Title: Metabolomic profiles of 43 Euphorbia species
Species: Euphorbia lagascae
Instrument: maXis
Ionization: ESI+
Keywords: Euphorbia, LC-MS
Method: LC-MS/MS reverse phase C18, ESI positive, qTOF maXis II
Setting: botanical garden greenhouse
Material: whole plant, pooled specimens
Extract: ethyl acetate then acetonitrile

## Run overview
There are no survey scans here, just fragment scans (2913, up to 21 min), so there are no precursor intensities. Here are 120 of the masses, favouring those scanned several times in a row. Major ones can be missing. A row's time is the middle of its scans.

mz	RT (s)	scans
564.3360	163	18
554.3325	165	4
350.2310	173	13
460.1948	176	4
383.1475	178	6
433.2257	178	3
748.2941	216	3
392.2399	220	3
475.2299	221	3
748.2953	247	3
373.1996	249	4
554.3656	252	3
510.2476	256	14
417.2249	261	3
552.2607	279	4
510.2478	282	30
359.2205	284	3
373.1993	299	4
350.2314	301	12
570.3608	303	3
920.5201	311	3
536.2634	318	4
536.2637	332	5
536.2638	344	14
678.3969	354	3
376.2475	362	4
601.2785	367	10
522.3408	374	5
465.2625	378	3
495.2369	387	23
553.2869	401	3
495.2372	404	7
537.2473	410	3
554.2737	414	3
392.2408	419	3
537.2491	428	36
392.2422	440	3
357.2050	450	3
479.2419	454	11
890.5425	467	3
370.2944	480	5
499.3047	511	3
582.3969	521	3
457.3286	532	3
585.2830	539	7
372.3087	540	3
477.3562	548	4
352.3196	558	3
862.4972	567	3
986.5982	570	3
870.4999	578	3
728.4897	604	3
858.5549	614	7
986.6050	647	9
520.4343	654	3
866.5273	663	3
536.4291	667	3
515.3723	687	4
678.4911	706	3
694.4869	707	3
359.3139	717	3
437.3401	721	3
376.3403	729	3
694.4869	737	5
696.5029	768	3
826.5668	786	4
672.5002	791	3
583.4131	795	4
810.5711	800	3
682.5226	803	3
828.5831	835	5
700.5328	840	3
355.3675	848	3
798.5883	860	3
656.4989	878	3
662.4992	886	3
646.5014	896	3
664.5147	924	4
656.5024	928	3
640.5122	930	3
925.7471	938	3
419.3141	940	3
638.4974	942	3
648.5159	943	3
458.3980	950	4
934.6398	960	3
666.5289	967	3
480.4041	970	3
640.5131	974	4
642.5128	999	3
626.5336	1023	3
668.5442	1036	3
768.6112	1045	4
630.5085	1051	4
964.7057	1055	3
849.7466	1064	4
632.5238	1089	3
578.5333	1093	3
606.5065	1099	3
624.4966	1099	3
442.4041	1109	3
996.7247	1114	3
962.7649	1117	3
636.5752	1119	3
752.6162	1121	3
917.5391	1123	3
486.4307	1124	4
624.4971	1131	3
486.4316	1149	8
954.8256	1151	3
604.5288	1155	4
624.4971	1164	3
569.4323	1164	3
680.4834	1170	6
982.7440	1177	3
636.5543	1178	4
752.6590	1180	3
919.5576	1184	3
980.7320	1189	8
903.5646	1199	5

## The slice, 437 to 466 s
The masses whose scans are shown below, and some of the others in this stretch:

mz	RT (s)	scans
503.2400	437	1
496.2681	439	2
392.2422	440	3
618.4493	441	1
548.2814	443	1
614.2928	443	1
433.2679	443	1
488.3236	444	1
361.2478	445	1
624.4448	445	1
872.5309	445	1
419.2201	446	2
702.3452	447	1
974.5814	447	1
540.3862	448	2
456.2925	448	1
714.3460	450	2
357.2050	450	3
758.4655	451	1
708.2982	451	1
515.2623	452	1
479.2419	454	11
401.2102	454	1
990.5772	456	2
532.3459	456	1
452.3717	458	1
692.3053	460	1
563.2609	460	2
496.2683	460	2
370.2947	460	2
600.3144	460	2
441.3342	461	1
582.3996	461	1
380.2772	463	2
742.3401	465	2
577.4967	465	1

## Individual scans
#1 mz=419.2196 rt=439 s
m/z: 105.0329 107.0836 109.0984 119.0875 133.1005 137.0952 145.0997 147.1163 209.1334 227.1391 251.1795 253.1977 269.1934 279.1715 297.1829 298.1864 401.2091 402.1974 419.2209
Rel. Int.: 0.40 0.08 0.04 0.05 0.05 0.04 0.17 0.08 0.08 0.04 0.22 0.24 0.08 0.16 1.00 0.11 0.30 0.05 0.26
Fragments with one fitting formula: 145.0997 C11H13+. Formula candidates: C19H35N2O6S+, score 0.40. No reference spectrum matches.

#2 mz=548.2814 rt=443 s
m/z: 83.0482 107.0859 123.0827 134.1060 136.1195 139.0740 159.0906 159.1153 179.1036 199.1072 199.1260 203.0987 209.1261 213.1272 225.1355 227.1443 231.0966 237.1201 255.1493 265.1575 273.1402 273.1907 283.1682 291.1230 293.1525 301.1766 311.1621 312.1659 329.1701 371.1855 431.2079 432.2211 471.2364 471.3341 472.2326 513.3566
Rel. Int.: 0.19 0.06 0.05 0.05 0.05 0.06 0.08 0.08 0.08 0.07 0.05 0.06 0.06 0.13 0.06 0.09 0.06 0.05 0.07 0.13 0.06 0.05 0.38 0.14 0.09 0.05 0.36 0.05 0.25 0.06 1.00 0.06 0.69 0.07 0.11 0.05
Ion formula C29H42NO9+; adduct and structure open. Confidence 0.98.
Peak formulas, by exact mass:
m/z 471.2364 C27H35O7+ (loss of C2H7NO2)
m/z 432.2211 C20H34NO9+
m/z 431.2079 C27H29NO4+•
m/z 311.1621 C20H23O3+
m/z 301.1766 C19H25O3+
m/z 293.1525 C20H21O2+
m/z 291.1230 C19H17NO2+•
m/z 283.1682 C19H23O2+
m/z 265.1575 C19H21O+
m/z 159.1153 C12H15+
m/z 139.0740 C8H11O2+
m/z 83.0482 C5H7O+

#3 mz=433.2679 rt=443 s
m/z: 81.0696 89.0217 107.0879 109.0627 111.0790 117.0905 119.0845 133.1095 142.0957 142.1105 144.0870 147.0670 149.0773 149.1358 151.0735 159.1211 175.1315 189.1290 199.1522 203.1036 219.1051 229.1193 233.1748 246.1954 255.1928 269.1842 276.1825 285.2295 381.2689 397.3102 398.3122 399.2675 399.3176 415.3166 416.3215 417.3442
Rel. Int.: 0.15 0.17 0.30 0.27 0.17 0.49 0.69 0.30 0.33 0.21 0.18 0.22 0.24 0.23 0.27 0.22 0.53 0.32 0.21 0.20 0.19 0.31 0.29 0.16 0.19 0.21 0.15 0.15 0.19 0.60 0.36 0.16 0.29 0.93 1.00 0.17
Best ion formula, uncertain: C24H37N2O5+. Another ion of the same compound would help confirm this.

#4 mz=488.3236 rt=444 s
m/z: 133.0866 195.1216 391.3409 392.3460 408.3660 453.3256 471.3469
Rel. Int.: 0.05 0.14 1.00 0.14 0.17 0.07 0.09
[M+NH4]+ of C22H46O8S; a weak lead is CCCCCCCCCCCCCCOCCOCCOCCOCCOS(=O)(=O)O or something close to it. Confidence 0.61. Likely class: Organic sulfuric acids and derivatives.
Peak formulas, by exact mass:
m/z 391.3409 C22H47O5+ (loss of H3NO3S)
m/z 195.1216 C8H19O5+

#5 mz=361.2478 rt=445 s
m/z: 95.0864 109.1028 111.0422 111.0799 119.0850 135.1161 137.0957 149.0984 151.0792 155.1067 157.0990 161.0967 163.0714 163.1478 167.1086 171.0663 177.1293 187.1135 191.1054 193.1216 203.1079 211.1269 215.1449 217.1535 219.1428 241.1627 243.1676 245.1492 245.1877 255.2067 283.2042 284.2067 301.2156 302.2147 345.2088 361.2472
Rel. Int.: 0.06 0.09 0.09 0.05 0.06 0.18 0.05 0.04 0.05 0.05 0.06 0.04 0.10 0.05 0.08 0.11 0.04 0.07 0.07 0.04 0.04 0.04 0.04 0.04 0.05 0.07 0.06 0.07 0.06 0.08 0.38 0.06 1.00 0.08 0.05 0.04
Fragments with one fitting formula: 137.0957 C9H13O+, 119.0850 C9H11+. No formula scored well. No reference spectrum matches.

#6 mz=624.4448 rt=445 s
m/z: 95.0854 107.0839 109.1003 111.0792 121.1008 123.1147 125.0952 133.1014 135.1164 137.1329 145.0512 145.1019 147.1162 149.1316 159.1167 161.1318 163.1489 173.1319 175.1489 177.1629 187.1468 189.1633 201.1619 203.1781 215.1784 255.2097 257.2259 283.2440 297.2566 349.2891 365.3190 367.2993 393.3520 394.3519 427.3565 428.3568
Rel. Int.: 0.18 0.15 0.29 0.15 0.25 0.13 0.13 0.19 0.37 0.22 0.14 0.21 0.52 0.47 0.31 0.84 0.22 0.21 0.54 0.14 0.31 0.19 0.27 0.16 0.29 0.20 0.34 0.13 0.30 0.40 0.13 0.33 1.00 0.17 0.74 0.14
Likely formula C35H58O8 ([M+NH4]+, ion C35H62NO8+).

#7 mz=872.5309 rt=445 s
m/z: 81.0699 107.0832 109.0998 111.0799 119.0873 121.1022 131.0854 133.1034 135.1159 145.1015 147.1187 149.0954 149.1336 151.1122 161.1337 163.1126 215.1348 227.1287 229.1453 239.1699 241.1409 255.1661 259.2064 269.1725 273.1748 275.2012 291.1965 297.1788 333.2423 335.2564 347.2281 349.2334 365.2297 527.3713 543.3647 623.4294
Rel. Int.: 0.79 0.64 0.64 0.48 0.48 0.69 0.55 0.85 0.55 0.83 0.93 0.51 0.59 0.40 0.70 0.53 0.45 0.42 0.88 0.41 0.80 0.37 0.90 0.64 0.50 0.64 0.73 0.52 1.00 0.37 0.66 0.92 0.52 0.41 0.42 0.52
Best ion formula, uncertain: C45H78NO15+. This scan alone may not settle the call. Confidence 0.65.
Peak formulas, by exact mass:
m/z 623.4294 C32H63O11+
m/z 543.3647 C33H51O6+
m/z 527.3713 C33H51O5+
m/z 365.2297 C21H33O5+
m/z 349.2334 C21H33O4+
m/z 335.2564 C21H35O3+
m/z 333.2423 C24H31N+•
m/z 291.1965 C21H25N+•
m/z 269.1725 C15H25O4+
m/z 241.1409 C13H21O4+
m/z 229.1453 C15H19NO+•
m/z 227.1287 C15H17NO+•
m/z 149.0954 C10H13O+
m/z 131.0854 C10H11+
m/z 111.0799 C7H11O+
m/z 109.0998 C8H13+
m/z 81.0699 C6H9+

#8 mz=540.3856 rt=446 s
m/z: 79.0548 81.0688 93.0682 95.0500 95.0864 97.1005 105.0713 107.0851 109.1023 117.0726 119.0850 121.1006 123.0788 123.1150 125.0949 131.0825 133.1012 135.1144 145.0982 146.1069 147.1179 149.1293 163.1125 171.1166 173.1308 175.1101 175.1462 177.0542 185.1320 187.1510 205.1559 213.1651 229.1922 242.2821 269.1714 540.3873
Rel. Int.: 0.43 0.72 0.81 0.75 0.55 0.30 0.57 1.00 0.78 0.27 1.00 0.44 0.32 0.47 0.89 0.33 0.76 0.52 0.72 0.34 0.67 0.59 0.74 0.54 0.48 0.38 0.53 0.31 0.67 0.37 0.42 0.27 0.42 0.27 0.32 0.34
Best ion formula, uncertain: C30H54NO7+. This scan alone may not settle the call.

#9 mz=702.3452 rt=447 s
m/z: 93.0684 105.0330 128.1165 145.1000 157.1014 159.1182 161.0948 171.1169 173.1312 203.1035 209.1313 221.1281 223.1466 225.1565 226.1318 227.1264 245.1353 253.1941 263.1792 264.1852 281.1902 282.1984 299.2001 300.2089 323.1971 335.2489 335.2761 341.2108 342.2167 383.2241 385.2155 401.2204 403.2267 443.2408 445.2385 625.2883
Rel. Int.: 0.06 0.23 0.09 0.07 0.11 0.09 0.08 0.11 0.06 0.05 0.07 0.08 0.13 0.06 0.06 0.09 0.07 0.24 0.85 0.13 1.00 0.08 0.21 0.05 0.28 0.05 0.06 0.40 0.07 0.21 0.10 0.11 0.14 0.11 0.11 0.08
Ion formula C37H52NO12+; adduct and structure open.

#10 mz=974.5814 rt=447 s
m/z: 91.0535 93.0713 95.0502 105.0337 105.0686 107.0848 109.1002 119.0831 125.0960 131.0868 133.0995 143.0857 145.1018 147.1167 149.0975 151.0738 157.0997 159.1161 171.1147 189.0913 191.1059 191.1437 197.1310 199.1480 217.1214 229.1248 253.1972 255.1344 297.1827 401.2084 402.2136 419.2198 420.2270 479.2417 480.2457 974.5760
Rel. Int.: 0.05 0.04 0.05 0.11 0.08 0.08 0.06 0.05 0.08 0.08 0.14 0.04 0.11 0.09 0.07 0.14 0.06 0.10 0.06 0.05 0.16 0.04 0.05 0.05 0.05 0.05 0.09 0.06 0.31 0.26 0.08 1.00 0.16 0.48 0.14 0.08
Fragments with one fitting formula: 171.1147 C13H15+, 159.1161 C12H15+, 157.0997 C12H13+, 125.0960 C8H13O+, 109.1002 C8H13+, 107.0848 C8H11+, 105.0686 C8H9+. No formula scored well. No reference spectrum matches.

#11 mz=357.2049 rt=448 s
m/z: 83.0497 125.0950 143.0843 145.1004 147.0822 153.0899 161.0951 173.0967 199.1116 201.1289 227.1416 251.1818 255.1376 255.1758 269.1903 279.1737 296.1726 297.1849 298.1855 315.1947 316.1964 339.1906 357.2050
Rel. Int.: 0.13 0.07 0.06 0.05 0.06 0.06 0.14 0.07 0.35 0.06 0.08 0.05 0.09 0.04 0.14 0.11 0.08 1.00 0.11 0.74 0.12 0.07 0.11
Fragments with one fitting formula: 145.1004 C11H13+, 143.0843 C11H11+. No formula scored well. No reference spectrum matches.

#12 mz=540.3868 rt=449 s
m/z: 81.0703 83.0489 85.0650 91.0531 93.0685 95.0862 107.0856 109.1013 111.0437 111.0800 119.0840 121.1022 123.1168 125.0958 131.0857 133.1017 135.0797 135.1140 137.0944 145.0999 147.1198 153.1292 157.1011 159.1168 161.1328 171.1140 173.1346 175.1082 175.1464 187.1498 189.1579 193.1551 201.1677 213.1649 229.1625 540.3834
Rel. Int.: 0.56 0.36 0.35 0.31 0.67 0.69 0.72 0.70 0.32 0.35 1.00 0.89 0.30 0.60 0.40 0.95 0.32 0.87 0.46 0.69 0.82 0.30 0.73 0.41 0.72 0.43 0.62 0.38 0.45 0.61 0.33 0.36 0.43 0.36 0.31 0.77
Best ion formula, uncertain: C30H54NO7+.

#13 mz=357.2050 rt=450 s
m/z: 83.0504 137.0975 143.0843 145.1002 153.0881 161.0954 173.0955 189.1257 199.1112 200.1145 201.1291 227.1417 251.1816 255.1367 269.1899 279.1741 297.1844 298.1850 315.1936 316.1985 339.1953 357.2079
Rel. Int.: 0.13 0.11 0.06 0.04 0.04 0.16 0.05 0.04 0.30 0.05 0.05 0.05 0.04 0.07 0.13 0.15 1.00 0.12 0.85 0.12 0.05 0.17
Ion formula C22H29O4+; adduct and structure open.

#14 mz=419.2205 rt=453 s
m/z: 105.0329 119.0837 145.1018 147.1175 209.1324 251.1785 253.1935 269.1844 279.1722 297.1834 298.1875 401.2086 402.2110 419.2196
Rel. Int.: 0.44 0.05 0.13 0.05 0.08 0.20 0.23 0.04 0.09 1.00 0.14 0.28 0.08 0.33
Neutral losses: H2O to 401.2086. Fragments with one fitting formula: 119.0837 C9H11+. No formula scored well. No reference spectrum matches.

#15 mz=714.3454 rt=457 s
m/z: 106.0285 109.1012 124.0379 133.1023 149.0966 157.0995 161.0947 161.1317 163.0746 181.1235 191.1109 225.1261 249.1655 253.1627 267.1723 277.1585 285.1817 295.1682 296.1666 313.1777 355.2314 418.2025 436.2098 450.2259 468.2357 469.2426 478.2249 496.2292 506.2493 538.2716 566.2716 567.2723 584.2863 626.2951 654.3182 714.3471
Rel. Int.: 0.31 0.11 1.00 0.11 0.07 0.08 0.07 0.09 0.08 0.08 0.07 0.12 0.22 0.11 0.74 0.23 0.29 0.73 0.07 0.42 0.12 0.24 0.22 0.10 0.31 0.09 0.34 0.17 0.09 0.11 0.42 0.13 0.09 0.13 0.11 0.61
Best ion formula, uncertain: C38H52NO12+. Confidence 0.78.
Peak formulas, by exact mass:
m/z 714.3471 C38H52NO12+ precursor
m/z 566.2716 C32H40NO8+
m/z 538.2716 C28H42O10+•
m/z 506.2493 C30H36NO6+
m/z 496.2292 C28H34NO7+
m/z 478.2249 C21H36NO11+
m/z 468.2357 C27H34NO6+
m/z 450.2259 C27H32NO5+
m/z 436.2098 C26H30NO5+
m/z 418.2025 C19H32NO9+
m/z 355.2314 C16H35O8+
m/z 313.1777 C20H25O3+
m/z 296.1666 C12H26NO7+
m/z 295.1682 C20H23O2+
m/z 285.1817 C19H25O2+
m/z 267.1723 C19H23O+
m/z 253.1627 C11H25O6+
m/z 225.1261 C16H17O+
m/z 163.0746 C10H11O2+
m/z 161.0947 C11H13O+
m/z 157.0995 C12H13+
m/z 124.0379 C6H6NO2+
m/z 109.1012 C8H13+
m/z 106.0285 C6H4NO+

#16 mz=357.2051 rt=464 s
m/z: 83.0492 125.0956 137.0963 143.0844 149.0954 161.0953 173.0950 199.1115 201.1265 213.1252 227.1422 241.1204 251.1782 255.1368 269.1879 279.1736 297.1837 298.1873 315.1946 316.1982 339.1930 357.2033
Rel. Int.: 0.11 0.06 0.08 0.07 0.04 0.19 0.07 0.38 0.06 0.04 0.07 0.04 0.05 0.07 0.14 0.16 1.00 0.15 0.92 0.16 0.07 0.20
Ion formula C22H29O4+; adduct and structure open. Confidence 0.99.
Peak formulas, by exact mass:
m/z 357.2033 C22H29O4+ precursor
m/z 339.1930 C22H27O3+ (loss of H2O)
m/z 315.1946 C20H27O3+ (loss of C2H2O)
m/z 297.1837 C20H25O2+ (loss of C2H4O2)
m/z 279.1736 C20H23O+ (loss of C2H6O3)
m/z 269.1879 C19H25O+ (loss of C3H4O3)
m/z 255.1368 C17H19O2+
m/z 251.1782 C19H23+
m/z 241.1204 C16H17O2+
m/z 227.1422 C16H19O+
m/z 213.1252 C15H17O+
m/z 201.1265 C14H17O+
m/z 173.0950 C12H13O+
m/z 161.0953 C11H13O+
m/z 149.0954 C10H13O+
m/z 143.0844 C11H11+
m/z 125.0956 C8H13O+
m/z 83.0492 C5H7O+

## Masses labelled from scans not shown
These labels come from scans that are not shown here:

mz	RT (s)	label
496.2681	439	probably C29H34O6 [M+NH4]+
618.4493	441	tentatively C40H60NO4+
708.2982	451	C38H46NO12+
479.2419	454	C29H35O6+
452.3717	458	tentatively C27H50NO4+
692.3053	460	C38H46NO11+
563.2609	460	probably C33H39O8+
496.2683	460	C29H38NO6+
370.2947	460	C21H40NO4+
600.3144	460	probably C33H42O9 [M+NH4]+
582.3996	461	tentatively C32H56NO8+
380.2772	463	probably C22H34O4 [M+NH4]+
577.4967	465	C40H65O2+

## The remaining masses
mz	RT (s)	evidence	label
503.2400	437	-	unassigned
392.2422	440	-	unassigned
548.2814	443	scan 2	C29H42NO9+
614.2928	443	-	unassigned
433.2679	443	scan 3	tentatively C24H37N2O5+
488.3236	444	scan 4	tentatively CCCCCCCCCCCCCCOCCOCCOCCOCCOS(=O)(=O)O or an isomer, C22H46O8S [M+NH4]+, usually a lab contaminant
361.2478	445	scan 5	unassigned
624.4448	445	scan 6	probably C35H58O8 [M+NH4]+
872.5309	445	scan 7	tentatively C45H78NO15+
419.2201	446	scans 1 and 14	unassigned
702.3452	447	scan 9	probably C37H52NO12+
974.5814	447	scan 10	unassigned
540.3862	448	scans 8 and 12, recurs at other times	tentatively C30H54NO7+ (perhaps background, or a peak's tail)
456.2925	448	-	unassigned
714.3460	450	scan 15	tentatively C38H52NO12+
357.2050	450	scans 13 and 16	probably C22H29O4+
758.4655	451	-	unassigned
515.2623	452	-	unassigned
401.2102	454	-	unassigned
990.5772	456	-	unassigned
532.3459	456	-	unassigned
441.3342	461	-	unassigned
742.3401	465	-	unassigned